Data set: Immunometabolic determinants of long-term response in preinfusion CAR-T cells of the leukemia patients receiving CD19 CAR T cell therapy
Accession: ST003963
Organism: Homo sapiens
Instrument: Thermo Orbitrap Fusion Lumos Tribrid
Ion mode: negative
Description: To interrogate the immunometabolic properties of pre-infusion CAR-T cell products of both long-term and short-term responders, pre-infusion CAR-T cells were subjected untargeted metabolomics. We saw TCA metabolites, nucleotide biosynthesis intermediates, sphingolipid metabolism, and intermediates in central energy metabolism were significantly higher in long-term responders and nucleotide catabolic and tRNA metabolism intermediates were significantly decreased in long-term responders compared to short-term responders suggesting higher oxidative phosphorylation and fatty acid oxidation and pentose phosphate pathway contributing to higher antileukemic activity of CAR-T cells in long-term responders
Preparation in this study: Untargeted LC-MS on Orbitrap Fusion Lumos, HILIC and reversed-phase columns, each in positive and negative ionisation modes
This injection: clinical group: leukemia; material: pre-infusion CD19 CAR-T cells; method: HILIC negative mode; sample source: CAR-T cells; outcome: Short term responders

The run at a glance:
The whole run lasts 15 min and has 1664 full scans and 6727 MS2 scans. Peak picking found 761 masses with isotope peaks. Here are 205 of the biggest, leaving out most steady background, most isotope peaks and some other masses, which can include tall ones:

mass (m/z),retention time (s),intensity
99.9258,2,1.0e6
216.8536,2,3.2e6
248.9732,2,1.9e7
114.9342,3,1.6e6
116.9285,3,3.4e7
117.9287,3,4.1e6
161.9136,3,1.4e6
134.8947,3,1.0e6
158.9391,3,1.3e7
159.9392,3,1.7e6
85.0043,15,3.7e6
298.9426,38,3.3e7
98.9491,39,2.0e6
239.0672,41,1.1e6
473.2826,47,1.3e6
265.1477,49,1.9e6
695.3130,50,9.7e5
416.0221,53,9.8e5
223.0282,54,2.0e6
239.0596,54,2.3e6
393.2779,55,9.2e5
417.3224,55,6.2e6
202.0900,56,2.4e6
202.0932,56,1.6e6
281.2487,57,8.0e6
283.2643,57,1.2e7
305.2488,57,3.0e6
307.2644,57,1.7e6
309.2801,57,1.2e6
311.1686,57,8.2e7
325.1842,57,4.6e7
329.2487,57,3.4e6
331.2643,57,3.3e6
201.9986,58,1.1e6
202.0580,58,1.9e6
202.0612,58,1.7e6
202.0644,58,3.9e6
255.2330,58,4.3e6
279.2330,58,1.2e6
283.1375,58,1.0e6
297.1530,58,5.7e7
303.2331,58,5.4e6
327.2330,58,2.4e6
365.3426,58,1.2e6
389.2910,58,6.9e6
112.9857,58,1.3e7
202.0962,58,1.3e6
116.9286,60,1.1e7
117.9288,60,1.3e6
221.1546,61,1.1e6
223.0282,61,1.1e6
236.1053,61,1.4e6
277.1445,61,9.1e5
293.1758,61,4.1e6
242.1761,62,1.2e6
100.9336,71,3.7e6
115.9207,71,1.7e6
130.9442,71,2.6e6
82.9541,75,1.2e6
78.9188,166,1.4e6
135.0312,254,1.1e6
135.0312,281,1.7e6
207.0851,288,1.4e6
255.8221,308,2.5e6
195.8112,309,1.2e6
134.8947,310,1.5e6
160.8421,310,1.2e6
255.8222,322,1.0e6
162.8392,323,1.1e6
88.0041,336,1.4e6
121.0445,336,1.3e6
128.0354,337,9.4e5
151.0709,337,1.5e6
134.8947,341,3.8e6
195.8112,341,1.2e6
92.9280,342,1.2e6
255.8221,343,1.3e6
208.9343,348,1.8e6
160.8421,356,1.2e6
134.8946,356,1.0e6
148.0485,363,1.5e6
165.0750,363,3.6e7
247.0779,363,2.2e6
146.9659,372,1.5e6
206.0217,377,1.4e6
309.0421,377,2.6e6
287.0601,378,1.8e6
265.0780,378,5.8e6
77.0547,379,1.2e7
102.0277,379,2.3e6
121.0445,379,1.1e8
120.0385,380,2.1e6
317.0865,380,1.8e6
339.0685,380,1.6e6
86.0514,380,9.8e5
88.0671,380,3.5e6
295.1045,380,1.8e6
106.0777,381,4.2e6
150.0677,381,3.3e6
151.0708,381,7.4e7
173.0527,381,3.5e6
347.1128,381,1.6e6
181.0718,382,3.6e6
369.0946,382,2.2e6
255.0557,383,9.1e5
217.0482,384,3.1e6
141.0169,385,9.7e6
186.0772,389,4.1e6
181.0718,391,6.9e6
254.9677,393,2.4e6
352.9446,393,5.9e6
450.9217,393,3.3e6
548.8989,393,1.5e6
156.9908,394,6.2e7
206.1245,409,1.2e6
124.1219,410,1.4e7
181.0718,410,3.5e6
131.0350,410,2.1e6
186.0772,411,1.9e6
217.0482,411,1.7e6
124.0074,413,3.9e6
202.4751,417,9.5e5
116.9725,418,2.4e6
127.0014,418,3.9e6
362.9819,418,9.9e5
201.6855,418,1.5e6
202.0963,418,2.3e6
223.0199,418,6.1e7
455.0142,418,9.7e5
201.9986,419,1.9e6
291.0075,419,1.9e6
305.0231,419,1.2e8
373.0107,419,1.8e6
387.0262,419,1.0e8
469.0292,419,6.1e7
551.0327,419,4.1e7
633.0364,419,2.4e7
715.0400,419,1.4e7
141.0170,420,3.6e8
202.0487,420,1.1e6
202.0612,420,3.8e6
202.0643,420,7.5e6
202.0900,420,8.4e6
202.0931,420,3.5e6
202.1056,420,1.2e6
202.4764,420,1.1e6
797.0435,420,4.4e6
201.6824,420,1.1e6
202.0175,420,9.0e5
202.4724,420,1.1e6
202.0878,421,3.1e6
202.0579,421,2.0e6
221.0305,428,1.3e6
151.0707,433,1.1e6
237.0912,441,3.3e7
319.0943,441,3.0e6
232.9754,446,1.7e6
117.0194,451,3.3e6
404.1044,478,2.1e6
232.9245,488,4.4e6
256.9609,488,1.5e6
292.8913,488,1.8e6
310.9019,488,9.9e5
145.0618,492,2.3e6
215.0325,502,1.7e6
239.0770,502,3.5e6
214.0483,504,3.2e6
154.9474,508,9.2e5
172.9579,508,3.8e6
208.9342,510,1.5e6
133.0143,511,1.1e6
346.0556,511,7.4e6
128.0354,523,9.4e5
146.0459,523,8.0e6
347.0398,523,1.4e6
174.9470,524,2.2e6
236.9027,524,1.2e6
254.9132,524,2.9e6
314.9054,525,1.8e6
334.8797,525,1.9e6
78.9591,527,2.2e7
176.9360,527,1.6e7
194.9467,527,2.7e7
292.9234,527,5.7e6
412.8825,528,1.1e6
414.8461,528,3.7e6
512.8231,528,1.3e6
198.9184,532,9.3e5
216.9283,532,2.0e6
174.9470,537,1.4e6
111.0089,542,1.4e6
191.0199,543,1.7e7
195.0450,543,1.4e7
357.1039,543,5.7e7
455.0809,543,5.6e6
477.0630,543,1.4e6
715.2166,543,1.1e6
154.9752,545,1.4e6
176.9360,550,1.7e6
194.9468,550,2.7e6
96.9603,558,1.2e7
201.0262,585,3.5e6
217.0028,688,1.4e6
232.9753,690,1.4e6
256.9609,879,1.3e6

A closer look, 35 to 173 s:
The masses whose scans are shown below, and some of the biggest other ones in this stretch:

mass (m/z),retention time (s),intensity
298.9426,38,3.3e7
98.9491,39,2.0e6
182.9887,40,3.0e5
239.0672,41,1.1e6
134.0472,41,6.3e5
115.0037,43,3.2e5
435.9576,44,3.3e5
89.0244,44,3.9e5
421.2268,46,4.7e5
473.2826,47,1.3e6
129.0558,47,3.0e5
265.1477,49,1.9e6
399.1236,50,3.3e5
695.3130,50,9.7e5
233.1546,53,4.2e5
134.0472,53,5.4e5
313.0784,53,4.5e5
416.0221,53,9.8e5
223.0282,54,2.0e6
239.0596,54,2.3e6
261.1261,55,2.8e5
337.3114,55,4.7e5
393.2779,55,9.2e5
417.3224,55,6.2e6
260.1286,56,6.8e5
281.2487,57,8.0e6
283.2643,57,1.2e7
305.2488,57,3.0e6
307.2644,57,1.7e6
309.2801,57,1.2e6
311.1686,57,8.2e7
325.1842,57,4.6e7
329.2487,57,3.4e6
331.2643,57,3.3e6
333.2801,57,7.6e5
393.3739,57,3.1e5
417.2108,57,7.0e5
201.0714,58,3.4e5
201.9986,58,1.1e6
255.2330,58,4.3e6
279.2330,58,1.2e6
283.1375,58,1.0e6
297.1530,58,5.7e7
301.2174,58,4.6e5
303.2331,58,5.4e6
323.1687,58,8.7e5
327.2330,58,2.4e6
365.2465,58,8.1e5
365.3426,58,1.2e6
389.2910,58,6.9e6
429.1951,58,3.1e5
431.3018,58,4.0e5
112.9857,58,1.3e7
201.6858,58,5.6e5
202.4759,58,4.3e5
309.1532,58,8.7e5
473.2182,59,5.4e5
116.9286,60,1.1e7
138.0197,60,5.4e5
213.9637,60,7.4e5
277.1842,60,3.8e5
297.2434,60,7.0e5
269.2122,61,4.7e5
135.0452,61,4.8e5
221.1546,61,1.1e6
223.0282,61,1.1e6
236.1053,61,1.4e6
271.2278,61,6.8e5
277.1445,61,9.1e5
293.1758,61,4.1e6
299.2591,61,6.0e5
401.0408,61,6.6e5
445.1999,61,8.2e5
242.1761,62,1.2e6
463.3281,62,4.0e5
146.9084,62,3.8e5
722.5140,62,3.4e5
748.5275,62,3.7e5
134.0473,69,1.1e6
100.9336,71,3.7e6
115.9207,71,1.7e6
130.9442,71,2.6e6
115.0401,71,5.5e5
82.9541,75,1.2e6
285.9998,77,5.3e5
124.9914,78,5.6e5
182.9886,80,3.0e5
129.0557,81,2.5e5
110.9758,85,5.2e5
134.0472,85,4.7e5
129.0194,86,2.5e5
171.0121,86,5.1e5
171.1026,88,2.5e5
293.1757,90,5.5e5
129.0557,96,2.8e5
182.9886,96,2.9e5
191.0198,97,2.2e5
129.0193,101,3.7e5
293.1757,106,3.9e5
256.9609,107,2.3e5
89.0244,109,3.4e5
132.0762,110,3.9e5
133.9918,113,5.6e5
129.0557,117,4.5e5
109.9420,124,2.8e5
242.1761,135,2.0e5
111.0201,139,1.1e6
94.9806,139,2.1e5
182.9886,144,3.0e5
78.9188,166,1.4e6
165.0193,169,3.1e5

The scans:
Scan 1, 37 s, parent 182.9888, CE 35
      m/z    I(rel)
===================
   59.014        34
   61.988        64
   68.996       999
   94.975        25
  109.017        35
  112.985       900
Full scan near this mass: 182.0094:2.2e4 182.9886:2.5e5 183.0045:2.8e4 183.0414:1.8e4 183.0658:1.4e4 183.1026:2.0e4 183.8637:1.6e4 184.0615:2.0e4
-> Ion formula C3HF6O2-; adduct and structure open. Confidence 0.99. Likely class: Organooxygen compounds.
Peak assignments: 68.996 = CF3- (C2HF3O2 lost); 112.985 = C2F3O2- (CHF3 lost)

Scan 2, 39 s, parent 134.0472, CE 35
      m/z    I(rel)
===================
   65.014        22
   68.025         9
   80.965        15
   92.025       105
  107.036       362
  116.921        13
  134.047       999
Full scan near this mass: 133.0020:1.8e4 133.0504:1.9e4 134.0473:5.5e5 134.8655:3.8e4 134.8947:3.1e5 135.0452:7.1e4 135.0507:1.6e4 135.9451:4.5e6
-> Adenine, Nc1nc[nH]c2ncnc1-2; C5H5N5, [M-H]-. No standard was run. Confidence 0.95.
Peak assignments: 65.014 = C3HN2- (C2H3N3 lost); 92.025 = C4H2N3- (CH2N2 lost); 107.036 = C4H3N4- (HCN lost); 134.047 = C5H4N5- (precursor)
Possible structures for C5H5N5 [M-H]- (probability): Adenine, Nc1nc[nH]c2ncnc1-2, p=0.95; none of these, p=0.05

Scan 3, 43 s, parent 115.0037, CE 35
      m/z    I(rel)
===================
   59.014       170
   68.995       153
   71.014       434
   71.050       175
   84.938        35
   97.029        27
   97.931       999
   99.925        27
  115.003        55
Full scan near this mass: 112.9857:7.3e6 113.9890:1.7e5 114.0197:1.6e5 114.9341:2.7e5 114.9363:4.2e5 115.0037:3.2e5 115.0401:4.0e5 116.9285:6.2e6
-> Ion formula C4H3O4-; adduct and structure open. The spectrum may be mixed.

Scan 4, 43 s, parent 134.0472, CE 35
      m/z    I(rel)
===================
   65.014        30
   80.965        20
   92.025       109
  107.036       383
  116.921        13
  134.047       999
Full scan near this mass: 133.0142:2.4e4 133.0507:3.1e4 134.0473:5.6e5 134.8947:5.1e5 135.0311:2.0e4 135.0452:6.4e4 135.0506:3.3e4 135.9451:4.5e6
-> Adenine, Nc1nc[nH]c2ncnc1-2; C5H5N5, [M-H]-. No standard was run. Confidence 0.95.
Peak assignments: 65.014 = C3HN2- (C2H3N3 lost); 92.025 = C4H2N3- (CH2N2 lost); 107.036 = C4H3N4- (HCN lost); 134.047 = C5H4N5- (precursor)
Possible structures for C5H5N5 [M-H]- (probability): Adenine, Nc1nc[nH]c2ncnc1-2, p=0.95; none of these, p=0.05

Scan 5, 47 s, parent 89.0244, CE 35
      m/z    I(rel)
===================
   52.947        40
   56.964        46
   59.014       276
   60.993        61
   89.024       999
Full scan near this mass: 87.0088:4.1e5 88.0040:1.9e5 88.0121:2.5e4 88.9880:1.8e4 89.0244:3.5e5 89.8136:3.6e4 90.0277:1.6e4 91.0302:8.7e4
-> Ion C3H5O3-, likely [M-H]- of C3H6O3; structure open. Confidence 0.96.
Peak assignments: 59.014 = C2H3O2- (CH2O lost); 60.993 = CHO3- (C2H4 lost); 89.024 = C3H5O3- (precursor)

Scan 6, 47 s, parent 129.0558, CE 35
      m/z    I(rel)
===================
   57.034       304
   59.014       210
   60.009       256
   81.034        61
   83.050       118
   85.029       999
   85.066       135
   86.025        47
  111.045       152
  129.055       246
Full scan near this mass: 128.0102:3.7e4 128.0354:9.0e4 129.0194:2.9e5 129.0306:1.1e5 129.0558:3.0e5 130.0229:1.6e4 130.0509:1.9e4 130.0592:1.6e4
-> Ion formula C6H9O3-; adduct and structure open. Confidence 1.00.
Peak assignments: 57.034 = C3H5O- (C3H4O2 lost); 59.014 = C2H3O2- (C4H6O lost); 81.034 = C5H5O- (CH4O2 lost); 83.050 = C5H7O- (CH2O2 lost); 85.029 = C4H5O2- (C2H4O lost); 85.066 = C5H9O- (CO2 lost); 111.045 = C6H7O2- (H2O lost); 129.055 = C6H9O3- (precursor)

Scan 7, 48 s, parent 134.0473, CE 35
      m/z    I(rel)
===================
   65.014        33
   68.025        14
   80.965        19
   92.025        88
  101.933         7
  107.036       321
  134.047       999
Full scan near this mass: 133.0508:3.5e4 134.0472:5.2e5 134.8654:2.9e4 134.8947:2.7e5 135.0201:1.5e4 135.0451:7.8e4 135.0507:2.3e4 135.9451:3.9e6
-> Adenine, Nc1nc[nH]c2ncnc1-2; C5H5N5, [M-H]-. No standard was run. Confidence 0.95.
Peak assignments: 65.014 = C3HN2- (C2H3N3 lost); 92.025 = C4H2N3- (CH2N2 lost); 107.036 = C4H3N4- (HCN lost); 134.047 = C5H4N5- (precursor)
Possible structures for C5H5N5 [M-H]- (probability): Adenine, Nc1nc[nH]c2ncnc1-2, p=0.95; none of these, p=0.05

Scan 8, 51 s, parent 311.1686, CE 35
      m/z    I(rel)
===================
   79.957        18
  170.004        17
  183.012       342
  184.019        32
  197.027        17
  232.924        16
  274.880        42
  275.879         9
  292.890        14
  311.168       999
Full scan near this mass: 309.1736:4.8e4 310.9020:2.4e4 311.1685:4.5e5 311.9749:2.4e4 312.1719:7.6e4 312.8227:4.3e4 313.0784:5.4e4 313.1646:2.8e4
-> Ion C17H27O3S-, likely [M-H]- of C17H28O3S; structure open. Confidence 0.97. Likely class: Benzene and substituted derivatives.
Peak assignments: 183.012 = C8H7O3S- (C9H20 lost); 197.027 = C9H9O3S- (C8H18 lost); 311.168 = C17H27O3S- (precursor)
Possible structures for C17H28O3S [M-H]- (probability): 4-undecan-3-ylbenzenesulfonic acid, CCCCCCCCC(CC)c1ccc(S(=O)(=O)O)cc1, p=0.13; 4-undecan-6-ylbenzenesulfonic acid, CCCCCC(CCCCC)c1ccc(S(=O)(=O)O)cc1, p=0.11; C11-LAS, CCCCCCC(CCCC)c1ccc(S(=O)(=O)O)cc1, p=0.07; 4-undecan-2-ylbenzenesulfonic acid, CCCCCCCCCC(C)c1ccc(S(=O)(=O)O)cc1, p=0.07; none of these, p=0.62

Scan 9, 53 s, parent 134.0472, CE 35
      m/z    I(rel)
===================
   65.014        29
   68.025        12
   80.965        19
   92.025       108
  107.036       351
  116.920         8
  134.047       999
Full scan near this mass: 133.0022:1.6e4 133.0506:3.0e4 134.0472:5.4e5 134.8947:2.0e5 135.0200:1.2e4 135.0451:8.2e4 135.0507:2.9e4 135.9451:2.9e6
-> [M-H]- of Adenine (C5H5N5); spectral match. Nc1ncnc2[nH]cnc12. Class: Imidazopyrimidines.
Peak assignments: 65.014 = C3HN2- (C2H3N3 lost); 92.025 = C4H2N3- (CH2N2 lost); 107.036 = C4H3N4- (HCN lost); 134.047 = C5H4N5- (precursor)

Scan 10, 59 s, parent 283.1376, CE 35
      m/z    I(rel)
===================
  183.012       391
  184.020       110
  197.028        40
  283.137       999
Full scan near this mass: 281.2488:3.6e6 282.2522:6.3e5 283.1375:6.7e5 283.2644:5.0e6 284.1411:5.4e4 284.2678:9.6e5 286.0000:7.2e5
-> Ion C15H23O3S-, likely [M-H]- of C15H24O3S; structure open. Confidence 0.81. The spectrum may be mixed.
Peak assignments: 183.012 = C8H7O3S- (C7H16 lost); 184.020 = C8H8O3S-•; 197.028 = C9H9O3S- (C6H14 lost); 283.137 = C15H23O3S- (precursor)

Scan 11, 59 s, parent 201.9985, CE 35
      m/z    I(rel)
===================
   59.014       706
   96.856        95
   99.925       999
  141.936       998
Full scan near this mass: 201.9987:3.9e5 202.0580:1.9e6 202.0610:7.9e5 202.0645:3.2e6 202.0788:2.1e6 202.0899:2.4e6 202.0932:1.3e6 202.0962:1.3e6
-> Likely inorganic or metal-containing ion. Confidence 0.80. The spectrum may be mixed.

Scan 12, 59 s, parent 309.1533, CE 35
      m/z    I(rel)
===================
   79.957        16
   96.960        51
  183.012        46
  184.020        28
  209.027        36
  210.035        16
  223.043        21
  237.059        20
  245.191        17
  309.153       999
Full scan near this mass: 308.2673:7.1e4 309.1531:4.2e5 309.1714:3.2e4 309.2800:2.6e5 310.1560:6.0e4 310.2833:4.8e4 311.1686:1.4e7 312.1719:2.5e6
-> Tentative composition C17H25O3S-. Confidence 0.51.
Peak assignments: 183.012 = C8H7O3S- (C9H18 lost); 184.020 = C8H8O3S-•; 209.027 = C10H9O3S- (C7H16 lost); 210.035 = C10H10O3S-•; 223.043 = C11H11O3S- (C6H14 lost); 237.059 = C12H13O3S- (C5H12 lost); 245.191 = C17H25O- (O2S lost); 309.153 = C17H25O3S- (precursor)

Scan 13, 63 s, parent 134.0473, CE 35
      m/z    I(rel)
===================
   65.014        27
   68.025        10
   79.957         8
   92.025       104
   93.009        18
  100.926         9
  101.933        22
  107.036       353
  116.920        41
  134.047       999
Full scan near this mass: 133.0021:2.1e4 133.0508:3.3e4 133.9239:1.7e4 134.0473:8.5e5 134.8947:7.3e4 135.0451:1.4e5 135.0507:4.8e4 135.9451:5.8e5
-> Neutral formula C5H5N5 ([M-H]-); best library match Adenine, SMILES Nc1ncnc2[nH]cnc12. Compound class: Imidazopyrimidines.
Peak assignments: 65.014 = C3HN2- (C2H3N3 lost); 92.025 = C4H2N3- (CH2N2 lost); 107.036 = C4H3N4- (HCN lost); 134.047 = C5H4N5- (precursor)

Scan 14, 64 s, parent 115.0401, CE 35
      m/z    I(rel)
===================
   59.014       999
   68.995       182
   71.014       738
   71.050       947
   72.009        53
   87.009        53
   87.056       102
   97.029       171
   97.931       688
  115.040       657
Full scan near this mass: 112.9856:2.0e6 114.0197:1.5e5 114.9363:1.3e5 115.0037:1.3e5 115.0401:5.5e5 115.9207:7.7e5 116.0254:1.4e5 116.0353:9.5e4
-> Ion formula C5H7O3-; adduct and structure open. Confidence 1.00.
Peak assignments: 59.014 = C2H3O2- (C3H4O lost); 71.014 = C3H3O2- (C2H4O lost); 71.050 = C4H7O- (CO2 lost); 87.009 = C3H3O3- (C2H4 lost); 97.029 = C5H5O2- (H2O lost); 115.040 = C5H7O3- (precursor)

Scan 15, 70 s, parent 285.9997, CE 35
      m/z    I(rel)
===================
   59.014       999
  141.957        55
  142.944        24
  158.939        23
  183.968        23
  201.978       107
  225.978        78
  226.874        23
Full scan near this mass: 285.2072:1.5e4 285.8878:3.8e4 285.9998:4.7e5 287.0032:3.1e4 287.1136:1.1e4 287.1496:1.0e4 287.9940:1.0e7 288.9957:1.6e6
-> Fragments with one fitting formula: 59.014 C2H3O2-. Formula candidates: C5H10N3O7P2-, score 0.10; C6H10ClN3O6P-, score 0.08. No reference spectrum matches.

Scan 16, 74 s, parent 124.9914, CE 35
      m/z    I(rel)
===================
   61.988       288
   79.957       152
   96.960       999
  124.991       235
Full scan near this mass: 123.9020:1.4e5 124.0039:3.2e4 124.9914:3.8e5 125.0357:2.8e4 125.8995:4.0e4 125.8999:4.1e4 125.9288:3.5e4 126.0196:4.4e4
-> Ion formula C2H5O4S-; adduct and structure open. Confidence 0.99. Likely class: Organic sulfuric acids and derivatives.
Peak assignments: 96.960 = HO4S- (C2H4 lost); 124.991 = C2H5O4S- (precursor)

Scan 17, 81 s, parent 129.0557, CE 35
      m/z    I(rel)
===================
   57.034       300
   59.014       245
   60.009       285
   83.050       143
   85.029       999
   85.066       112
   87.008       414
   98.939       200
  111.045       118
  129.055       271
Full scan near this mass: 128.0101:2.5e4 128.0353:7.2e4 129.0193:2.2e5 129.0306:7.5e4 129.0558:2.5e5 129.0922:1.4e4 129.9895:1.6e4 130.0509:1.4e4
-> Ion formula C6H9O3-; adduct and structure open. Confidence 1.00.
Peak assignments: 57.034 = C3H5O- (C3H4O2 lost); 59.014 = C2H3O2- (C4H6O lost); 83.050 = C5H7O- (CH2O2 lost); 85.029 = C4H5O2- (C2H4O lost); 85.066 = C5H9O- (CO2 lost); 87.008 = C3H3O3- (C3H6 lost); 111.045 = C6H7O2- (H2O lost); 129.055 = C6H9O3- (precursor)

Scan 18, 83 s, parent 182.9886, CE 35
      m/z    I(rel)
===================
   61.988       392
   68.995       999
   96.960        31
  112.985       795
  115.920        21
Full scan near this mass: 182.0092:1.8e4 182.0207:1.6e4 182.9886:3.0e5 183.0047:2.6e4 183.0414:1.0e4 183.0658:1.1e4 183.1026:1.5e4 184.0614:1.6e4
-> Ion formula C3HF6O2-; adduct and structure open. Confidence 0.99. Likely class: Organooxygen compounds.
Peak assignments: 68.995 = CF3- (C2HF3O2 lost); 112.985 = C2F3O2- (CHF3 lost)

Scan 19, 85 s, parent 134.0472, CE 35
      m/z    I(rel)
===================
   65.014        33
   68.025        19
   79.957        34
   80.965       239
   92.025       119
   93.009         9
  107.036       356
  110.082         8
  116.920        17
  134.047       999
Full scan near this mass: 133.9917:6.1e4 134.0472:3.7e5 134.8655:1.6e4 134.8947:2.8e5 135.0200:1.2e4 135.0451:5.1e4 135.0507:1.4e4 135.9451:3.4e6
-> Adenine, Nc1nc[nH]c2ncnc1-2; C5H5N5, [M-H]-. No standard was run. Confidence 0.90.
Peak assignments: 65.014 = C3HN2- (C2H3N3 lost); 92.025 = C4H2N3- (CH2N2 lost); 107.036 = C4H3N4- (HCN lost); 134.047 = C5H4N5- (precursor)
Possible structures for C5H5N5 [M-H]- (probability): Adenine, Nc1nc[nH]c2ncnc1-2, p=0.90; none of these, p=0.10

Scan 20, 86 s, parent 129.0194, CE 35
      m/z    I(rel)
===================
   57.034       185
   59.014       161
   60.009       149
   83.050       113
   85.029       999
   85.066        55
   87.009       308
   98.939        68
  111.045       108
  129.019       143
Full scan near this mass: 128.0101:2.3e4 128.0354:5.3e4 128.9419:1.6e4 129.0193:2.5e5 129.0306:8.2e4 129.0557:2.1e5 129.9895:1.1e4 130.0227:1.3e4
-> Ion C5H5O4-, likely [M-H]- of C5H6O4; structure open. Confidence 0.99.
Peak assignments: 57.034 = C3H5O- (C2O3 lost); 59.014 = C2H3O2- (C3H2O2 lost); 85.029 = C4H5O2- (CO2 lost); 87.009 = C3H3O3- (C2H2O lost); 129.019 = C5H5O4- (precursor)

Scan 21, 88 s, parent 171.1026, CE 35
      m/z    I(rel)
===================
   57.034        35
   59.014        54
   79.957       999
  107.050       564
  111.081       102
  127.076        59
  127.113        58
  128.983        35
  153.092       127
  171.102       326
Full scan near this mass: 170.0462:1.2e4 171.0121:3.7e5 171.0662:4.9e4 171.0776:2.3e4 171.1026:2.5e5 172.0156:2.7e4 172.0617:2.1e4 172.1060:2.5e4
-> Ion formula C9H15O3-; adduct and structure open. The spectrum may be mixed.

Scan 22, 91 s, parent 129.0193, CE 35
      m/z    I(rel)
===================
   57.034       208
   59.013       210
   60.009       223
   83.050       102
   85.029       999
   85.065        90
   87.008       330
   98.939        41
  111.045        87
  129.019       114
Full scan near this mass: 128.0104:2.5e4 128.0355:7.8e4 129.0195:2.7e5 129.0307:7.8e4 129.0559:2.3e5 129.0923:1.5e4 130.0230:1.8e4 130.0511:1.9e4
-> Ion C5H5O4-, likely [M-H]- of C5H6O4; structure open. Confidence 1.00.
Peak assignments: 57.034 = C3H5O- (C2O3 lost); 59.013 = C2H3O2- (C3H2O2 lost); 85.029 = C4H5O2- (CO2 lost); 87.008 = C3H3O3- (C2H2O lost); 129.019 = C5H5O4- (precursor)

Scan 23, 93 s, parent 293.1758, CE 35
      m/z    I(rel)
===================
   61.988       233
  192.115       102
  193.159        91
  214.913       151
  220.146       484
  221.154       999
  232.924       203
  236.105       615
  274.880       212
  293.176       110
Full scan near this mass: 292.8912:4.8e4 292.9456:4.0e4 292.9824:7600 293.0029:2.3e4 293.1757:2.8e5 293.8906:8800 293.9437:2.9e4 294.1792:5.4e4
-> Ion formula C17H25O4-; adduct and structure open. Confidence 1.00. Likely class: Prenol lipids.
Peak assignments: 192.115 = C12H16O2-•; 193.159 = C13H21O- (C4H4O3 lost); 220.146 = C14H20O2-•; 221.154 = C14H21O2- (C3H4O2 lost); 236.105 = C13H16O4-•; 293.176 = C17H25O4- (precursor)

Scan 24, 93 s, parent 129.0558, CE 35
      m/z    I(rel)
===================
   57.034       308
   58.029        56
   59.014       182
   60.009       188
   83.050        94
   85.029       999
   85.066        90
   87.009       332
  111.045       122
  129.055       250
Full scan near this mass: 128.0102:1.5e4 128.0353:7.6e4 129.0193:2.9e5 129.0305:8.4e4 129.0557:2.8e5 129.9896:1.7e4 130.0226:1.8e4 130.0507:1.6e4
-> Ion formula C6H9O3-; adduct and structure open. Confidence 1.00.
Peak assignments: 57.034 = C3H5O- (C3H4O2 lost); 59.014 = C2H3O2- (C4H6O lost); 83.050 = C5H7O- (CH2O2 lost); 85.029 = C4H5O2- (C2H4O lost); 85.066 = C5H9O- (CO2 lost); 87.009 = C3H3O3- (C3H6 lost); 111.045 = C6H7O2- (H2O lost); 129.055 = C6H9O3- (precursor)

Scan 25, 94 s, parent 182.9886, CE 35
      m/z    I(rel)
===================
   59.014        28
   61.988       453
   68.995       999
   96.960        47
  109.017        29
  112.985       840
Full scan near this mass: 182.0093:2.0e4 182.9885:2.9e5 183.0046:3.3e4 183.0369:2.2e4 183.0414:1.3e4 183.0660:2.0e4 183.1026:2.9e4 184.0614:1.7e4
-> Ion formula C3HF6O2-; adduct and structure open. Confidence 0.99. Likely class: Organooxygen compounds.
Peak assignments: 68.995 = CF3- (C2HF3O2 lost); 112.985 = C2F3O2- (CHF3 lost)

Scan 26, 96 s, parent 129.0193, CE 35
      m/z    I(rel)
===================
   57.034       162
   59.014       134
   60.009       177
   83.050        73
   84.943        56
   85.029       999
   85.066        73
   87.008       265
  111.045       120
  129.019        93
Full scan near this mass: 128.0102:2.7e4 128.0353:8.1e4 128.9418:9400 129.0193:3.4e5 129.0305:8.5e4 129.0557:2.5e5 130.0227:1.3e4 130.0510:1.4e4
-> Ion C5H5O4-, likely [M-H]- of C5H6O4; structure open. Confidence 1.00.
Peak assignments: 57.034 = C3H5O- (C2O3 lost); 59.014 = C2H3O2- (C3H2O2 lost); 85.029 = C4H5O2- (CO2 lost); 87.008 = C3H3O3- (C2H2O lost); 129.019 = C5H5O4- (precursor)

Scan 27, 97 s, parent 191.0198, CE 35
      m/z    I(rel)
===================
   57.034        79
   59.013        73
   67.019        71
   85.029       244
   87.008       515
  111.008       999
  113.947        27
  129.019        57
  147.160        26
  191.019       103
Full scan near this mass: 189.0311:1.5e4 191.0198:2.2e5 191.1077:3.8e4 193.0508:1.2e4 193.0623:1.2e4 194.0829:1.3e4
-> Level 2: Citric acid | C6H8O7 | [M-H]- | O=C(O)C(O)(CC(=O)O)CC(=O)O. Compound class: Organic acids and derivatives / Carboxylic acids and derivatives.
Peak assignments: 57.034 = C3H5O- (C3H2O6 lost); 59.013 = C2H3O2- acetate or sugar cross-ring ion; 67.019 = C4H3O- (C2H4O6 lost); 85.029 = C4H5O2- (C2H2O5 lost); 87.008 = C3H3O3- (C3H4O4 lost); 111.008 = C5H3O3- (CH4O4 lost); 129.019 = C5H5O4- (CH2O3 lost); 191.019 = C6H7O7- (precursor)

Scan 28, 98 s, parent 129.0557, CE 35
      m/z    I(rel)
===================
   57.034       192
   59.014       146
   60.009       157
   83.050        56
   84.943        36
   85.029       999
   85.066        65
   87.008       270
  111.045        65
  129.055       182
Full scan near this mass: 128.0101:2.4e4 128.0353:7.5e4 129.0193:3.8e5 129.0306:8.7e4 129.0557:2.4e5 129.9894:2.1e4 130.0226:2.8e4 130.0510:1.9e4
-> Ion formula C6H9O3-; adduct and structure open. Confidence 1.00.
Peak assignments: 57.034 = C3H5O- (C3H4O2 lost); 59.014 = C2H3O2- (C4H6O lost); 83.050 = C5H7O- (CH2O2 lost); 85.029 = C4H5O2- (C2H4O lost); 85.066 = C5H9O- (CO2 lost); 87.008 = C3H3O3- (C3H6 lost); 111.045 = C6H7O2- (H2O lost); 129.055 = C6H9O3- (precursor)

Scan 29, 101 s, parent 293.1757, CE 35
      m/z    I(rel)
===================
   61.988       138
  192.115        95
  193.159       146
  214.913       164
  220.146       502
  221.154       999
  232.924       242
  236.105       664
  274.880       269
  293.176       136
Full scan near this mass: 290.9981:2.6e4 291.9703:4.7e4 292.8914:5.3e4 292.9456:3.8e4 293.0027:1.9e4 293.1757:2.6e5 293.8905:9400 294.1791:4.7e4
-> Ion formula C17H25O4-; adduct and structure open. Confidence 1.00. Likely class: Prenol lipids.
Peak assignments: 193.159 = C13H21O- (C4H4O3 lost); 220.146 = C14H20O2-•; 221.154 = C14H21O2- (C3H4O2 lost); 236.105 = C13H16O4-•; 293.176 = C17H25O4- (precursor)

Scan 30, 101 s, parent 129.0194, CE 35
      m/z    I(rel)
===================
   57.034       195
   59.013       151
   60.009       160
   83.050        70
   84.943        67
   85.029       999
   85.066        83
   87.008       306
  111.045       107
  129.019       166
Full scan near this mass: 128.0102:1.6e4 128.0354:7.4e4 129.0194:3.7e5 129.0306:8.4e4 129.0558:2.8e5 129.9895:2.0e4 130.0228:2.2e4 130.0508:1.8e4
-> Ion C5H5O4-, likely [M-H]- of C5H6O4; structure open. Confidence 1.00.
Peak assignments: 57.034 = C3H5O- (C2O3 lost); 59.013 = C2H3O2- (C3H2O2 lost); 85.029 = C4H5O2- (CO2 lost); 87.008 = C3H3O3- (C2H2O lost); 129.019 = C5H5O4- (precursor)

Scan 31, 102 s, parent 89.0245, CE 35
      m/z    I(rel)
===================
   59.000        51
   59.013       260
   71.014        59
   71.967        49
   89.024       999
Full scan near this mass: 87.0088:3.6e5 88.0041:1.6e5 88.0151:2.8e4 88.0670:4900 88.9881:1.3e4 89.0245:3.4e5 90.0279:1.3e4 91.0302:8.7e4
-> Ion C3H5O3-, likely [M-H]- of C3H6O3; structure open. Confidence 0.93.
Peak assignments: 59.013 = C2H3O2- (CH2O lost); 71.014 = C3H3O2- (H2O lost); 89.024 = C3H5O3- (precursor)
Possible structures for C3H6O3 [M-H]- (probability): Dihydroxyacetone, O=C(CO)CO, p=0.36; 3-hydroxypropionic acid, O=C(O)CCO, p=0.08; Methoxyacetic acid, COCC(=O)O, p=0.05; cyclopropane-1,1,2-triol, OC1CC1(O)O, p=0.03; none of these, p=0.48

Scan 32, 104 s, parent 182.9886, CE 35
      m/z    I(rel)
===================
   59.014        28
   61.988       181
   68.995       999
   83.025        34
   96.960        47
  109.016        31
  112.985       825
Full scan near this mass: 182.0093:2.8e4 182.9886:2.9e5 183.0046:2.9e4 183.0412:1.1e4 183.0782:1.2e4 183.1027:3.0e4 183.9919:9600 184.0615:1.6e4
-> Ion formula C3HF6O2-; adduct and structure open. Confidence 0.99. Likely class: Organooxygen compounds.
Peak assignments: 68.995 = CF3- (C2HF3O2 lost); 112.985 = C2F3O2- (CHF3 lost)

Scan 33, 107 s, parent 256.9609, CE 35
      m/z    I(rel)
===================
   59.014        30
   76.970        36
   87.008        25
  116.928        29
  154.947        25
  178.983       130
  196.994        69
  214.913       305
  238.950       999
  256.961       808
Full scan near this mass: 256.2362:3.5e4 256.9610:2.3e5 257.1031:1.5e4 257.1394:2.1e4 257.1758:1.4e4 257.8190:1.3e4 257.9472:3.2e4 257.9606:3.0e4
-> Likely inorganic or metal-containing ion. Confidence 0.80.

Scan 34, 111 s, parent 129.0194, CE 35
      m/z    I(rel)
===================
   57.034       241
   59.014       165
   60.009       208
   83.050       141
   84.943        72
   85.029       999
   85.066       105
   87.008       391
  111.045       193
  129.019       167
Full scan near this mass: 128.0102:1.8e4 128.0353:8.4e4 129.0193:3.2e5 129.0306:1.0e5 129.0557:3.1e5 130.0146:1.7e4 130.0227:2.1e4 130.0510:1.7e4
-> Ion C5H5O4-, likely [M-H]- of C5H6O4; structure open. Confidence 0.99.
Peak assignments: 57.034 = C3H5O- (C2O3 lost); 59.014 = C2H3O2- (C3H2O2 lost); 85.029 = C4H5O2- (CO2 lost); 87.008 = C3H3O3- (C2H2O lost); 129.019 = C5H5O4- (precursor)

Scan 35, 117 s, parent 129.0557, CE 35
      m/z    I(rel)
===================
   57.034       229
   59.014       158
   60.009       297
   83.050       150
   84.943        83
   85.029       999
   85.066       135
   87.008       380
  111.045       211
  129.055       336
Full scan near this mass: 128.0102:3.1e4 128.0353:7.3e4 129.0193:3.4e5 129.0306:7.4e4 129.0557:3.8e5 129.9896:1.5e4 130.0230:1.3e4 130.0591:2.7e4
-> Ion formula C6H9O3-; adduct and structure open. Confidence 1.00.
Peak assignments: 57.034 = C3H5O- (C3H4O2 lost); 59.014 = C2H3O2- (C4H6O lost); 83.050 = C5H7O- (CH2O2 lost); 85.029 = C4H5O2- (C2H4O lost); 85.066 = C5H9O- (CO2 lost); 87.008 = C3H3O3- (C3H6 lost); 111.045 = C6H7O2- (H2O lost); 129.055 = C6H9O3- (precursor)

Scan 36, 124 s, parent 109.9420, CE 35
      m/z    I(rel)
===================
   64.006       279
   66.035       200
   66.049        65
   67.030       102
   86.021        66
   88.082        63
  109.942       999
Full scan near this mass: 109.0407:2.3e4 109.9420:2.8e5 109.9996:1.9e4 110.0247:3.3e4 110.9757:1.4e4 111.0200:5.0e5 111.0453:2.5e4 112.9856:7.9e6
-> No formula scored well. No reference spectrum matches.

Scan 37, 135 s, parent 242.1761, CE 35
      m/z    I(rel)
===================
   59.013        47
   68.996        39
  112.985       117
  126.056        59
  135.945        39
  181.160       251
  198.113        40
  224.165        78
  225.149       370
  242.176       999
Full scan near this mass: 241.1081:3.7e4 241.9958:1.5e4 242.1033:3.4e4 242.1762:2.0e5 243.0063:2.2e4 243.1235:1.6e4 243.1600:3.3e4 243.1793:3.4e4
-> Ion C13H24NO3-, likely [M-H]- of C13H25NO3; structure open. Confidence 0.73.
Peak assignments: 59.013 = C2H3O2- (C11H21NO lost); 126.056 = C6H8NO2- (C7H16O lost); 181.160 = C12H21O- (CH3NO2 lost); 198.113 = C10H16NO3- (C3H8 lost); 224.165 = C13H22NO2- (H2O lost); 225.149 = C13H21O3- (NH3 lost); 242.176 = C13H24NO3- (precursor)
Possible structures for C13H25NO3 [M-H]- (probability): 13-amino-13-oxotridecanoic acid, NC(=O)CCCCCCCCCCCC(=O)O (in silico), p=0.07; 2-amino-4-oxotridecanoic acid, CCCCCCCCCC(=O)CC(N)C(=O)O, p=0.04; none of these, p=0.89

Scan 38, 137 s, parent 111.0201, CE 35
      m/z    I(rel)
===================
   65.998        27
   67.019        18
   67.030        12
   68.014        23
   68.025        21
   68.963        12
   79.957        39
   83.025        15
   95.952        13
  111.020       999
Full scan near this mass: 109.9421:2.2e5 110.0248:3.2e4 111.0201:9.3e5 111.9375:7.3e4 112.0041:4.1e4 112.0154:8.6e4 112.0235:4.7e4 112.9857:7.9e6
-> Ion C4H3N2O2-, likely [M-H]- of C4H4N2O2; structure open.

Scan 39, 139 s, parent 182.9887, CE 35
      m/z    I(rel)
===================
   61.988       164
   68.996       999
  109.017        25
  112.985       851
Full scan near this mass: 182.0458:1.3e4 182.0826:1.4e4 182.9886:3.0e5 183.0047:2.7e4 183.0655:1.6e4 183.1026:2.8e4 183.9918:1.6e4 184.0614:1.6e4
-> Ion formula C3HF6O2-; adduct and structure open. Confidence 0.99. Likely class: Organooxygen compounds.
Peak assignments: 68.996 = CF3- (C2HF3O2 lost); 112.985 = C2F3O2- (CHF3 lost)

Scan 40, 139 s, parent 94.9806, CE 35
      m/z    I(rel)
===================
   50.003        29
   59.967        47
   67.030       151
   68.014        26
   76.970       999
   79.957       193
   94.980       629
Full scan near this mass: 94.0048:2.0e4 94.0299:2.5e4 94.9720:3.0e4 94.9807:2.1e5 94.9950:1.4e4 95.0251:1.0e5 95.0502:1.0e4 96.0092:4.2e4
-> Likely inorganic or metal-containing ion. Confidence 0.80.

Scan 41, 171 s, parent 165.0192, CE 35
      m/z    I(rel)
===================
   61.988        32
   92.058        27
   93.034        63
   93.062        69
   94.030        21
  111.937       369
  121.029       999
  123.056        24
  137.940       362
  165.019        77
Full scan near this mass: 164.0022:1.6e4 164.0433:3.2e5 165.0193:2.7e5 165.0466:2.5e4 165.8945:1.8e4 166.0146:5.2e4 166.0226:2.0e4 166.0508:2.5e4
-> Ion C8H5O4-, likely [M-H]- of C8H6O4; structure open. Confidence 0.98.
Peak assignments: 93.034 = C6H5O- (C2O3 lost); 121.029 = C7H5O2- (CO2 lost); 165.019 = C8H5O4- (precursor)

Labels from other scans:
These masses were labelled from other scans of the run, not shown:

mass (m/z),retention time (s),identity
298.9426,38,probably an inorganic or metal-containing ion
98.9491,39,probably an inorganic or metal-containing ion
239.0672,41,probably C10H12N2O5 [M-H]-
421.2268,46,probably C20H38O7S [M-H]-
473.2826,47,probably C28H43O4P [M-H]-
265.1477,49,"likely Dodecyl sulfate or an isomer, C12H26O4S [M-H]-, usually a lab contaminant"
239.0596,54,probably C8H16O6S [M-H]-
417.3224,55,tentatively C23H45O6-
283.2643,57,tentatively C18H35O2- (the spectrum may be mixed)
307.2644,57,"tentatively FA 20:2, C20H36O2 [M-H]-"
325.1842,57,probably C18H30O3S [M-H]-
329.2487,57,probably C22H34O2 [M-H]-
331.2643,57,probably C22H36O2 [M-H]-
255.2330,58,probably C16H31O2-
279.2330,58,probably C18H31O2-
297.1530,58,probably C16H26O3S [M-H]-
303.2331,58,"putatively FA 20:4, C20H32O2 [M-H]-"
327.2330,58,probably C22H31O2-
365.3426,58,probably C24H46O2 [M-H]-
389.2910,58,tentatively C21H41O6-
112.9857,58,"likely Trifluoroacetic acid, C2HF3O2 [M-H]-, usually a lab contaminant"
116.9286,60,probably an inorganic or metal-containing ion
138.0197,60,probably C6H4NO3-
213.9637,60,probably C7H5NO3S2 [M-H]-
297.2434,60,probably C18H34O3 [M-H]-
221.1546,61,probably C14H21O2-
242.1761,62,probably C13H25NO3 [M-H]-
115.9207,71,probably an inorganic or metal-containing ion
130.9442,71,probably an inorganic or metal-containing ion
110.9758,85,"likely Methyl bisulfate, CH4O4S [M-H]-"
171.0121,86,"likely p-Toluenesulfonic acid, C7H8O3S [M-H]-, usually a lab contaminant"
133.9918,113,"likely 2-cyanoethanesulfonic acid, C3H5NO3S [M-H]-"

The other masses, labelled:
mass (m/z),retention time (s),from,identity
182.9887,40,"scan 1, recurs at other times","C3HF6O2- (perhaps background, or a peak's tail)"
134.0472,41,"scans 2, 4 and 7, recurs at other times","Adenine, C5H5N5 [M-H]- (perhaps background, or a peak's tail)"
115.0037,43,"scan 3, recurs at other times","probably C4H3O4- (the spectrum may be mixed) (perhaps background, or a peak's tail)"
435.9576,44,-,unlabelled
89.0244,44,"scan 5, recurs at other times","probably C3H6O3 [M-H]- (perhaps background, or a peak's tail)"
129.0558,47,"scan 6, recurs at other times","C6H9O3- (perhaps background, or a peak's tail)"
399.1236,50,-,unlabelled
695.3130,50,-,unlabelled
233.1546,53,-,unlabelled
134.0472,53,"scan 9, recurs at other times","putatively Adenine, C5H5N5 [M-H]- (perhaps background, or a peak's tail)"
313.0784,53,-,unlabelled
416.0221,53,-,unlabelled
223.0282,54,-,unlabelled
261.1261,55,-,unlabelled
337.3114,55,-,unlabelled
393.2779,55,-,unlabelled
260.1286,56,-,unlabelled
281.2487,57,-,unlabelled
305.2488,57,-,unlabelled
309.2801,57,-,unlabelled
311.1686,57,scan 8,probably C17H28O3S [M-H]-
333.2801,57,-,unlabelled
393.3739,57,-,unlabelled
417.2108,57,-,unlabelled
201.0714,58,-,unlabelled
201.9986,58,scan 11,probably an inorganic or metal-containing ion
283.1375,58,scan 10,probably C15H24O3S [M-H]- (the spectrum may be mixed)
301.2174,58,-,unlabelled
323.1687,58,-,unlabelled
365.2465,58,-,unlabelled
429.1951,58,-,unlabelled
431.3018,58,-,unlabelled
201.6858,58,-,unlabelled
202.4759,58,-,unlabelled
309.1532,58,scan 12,tentatively C17H25O3S-
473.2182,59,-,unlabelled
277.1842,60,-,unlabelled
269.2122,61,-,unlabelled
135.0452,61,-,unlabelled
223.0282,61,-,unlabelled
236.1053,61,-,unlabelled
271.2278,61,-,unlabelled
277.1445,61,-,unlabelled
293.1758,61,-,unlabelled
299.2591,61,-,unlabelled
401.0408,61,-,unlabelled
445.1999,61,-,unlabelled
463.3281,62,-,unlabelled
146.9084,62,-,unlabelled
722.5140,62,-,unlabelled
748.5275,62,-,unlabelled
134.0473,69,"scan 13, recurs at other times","putatively Adenine, C5H5N5 [M-H]- (perhaps background, or a peak's tail)"
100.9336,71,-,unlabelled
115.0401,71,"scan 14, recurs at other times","C5H7O3- (perhaps background, or a peak's tail)"
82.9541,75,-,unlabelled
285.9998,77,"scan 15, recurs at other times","unlabelled (perhaps background, or a peak's tail)"
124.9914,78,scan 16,C2H5O4S-
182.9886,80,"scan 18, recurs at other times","C3HF6O2- (perhaps background, or a peak's tail)"
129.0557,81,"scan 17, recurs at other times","C6H9O3- (perhaps background, or a peak's tail)"
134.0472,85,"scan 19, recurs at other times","Adenine, C5H5N5 [M-H]- (perhaps background, or a peak's tail)"
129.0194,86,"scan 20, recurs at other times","probably C5H6O4 [M-H]- (perhaps background, or a peak's tail)"
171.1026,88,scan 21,probably C9H15O3- (the spectrum may be mixed)
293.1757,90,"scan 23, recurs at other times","C17H25O4- (perhaps background, or a peak's tail)"
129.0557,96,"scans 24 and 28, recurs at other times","C6H9O3- (perhaps background, or a peak's tail)"
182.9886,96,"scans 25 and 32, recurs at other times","C3HF6O2- (perhaps background, or a peak's tail)"
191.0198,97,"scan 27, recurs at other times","putatively Citric acid, C6H8O7 [M-H]- (perhaps background, or a peak's tail)"
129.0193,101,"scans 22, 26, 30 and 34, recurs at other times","probably C5H6O4 [M-H]- (perhaps background, or a peak's tail)"
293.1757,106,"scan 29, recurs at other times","C17H25O4- (perhaps background, or a peak's tail)"
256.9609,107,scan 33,probably an inorganic or metal-containing ion
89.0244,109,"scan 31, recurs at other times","probably C3H6O3 [M-H]- (perhaps background, or a peak's tail)"
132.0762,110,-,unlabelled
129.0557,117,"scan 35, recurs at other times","C6H9O3- (perhaps background, or a peak's tail)"
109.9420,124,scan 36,unlabelled
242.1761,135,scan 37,probably C13H25NO3 [M-H]-
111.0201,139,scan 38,probably C4H4N2O2 [M-H]-
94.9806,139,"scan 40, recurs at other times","probably an inorganic or metal-containing ion (perhaps background, or a peak's tail)"
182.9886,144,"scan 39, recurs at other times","C3HF6O2- (perhaps background, or a peak's tail)"
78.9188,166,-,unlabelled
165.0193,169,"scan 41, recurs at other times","probably C8H6O4 [M-H]- (perhaps background, or a peak's tail)"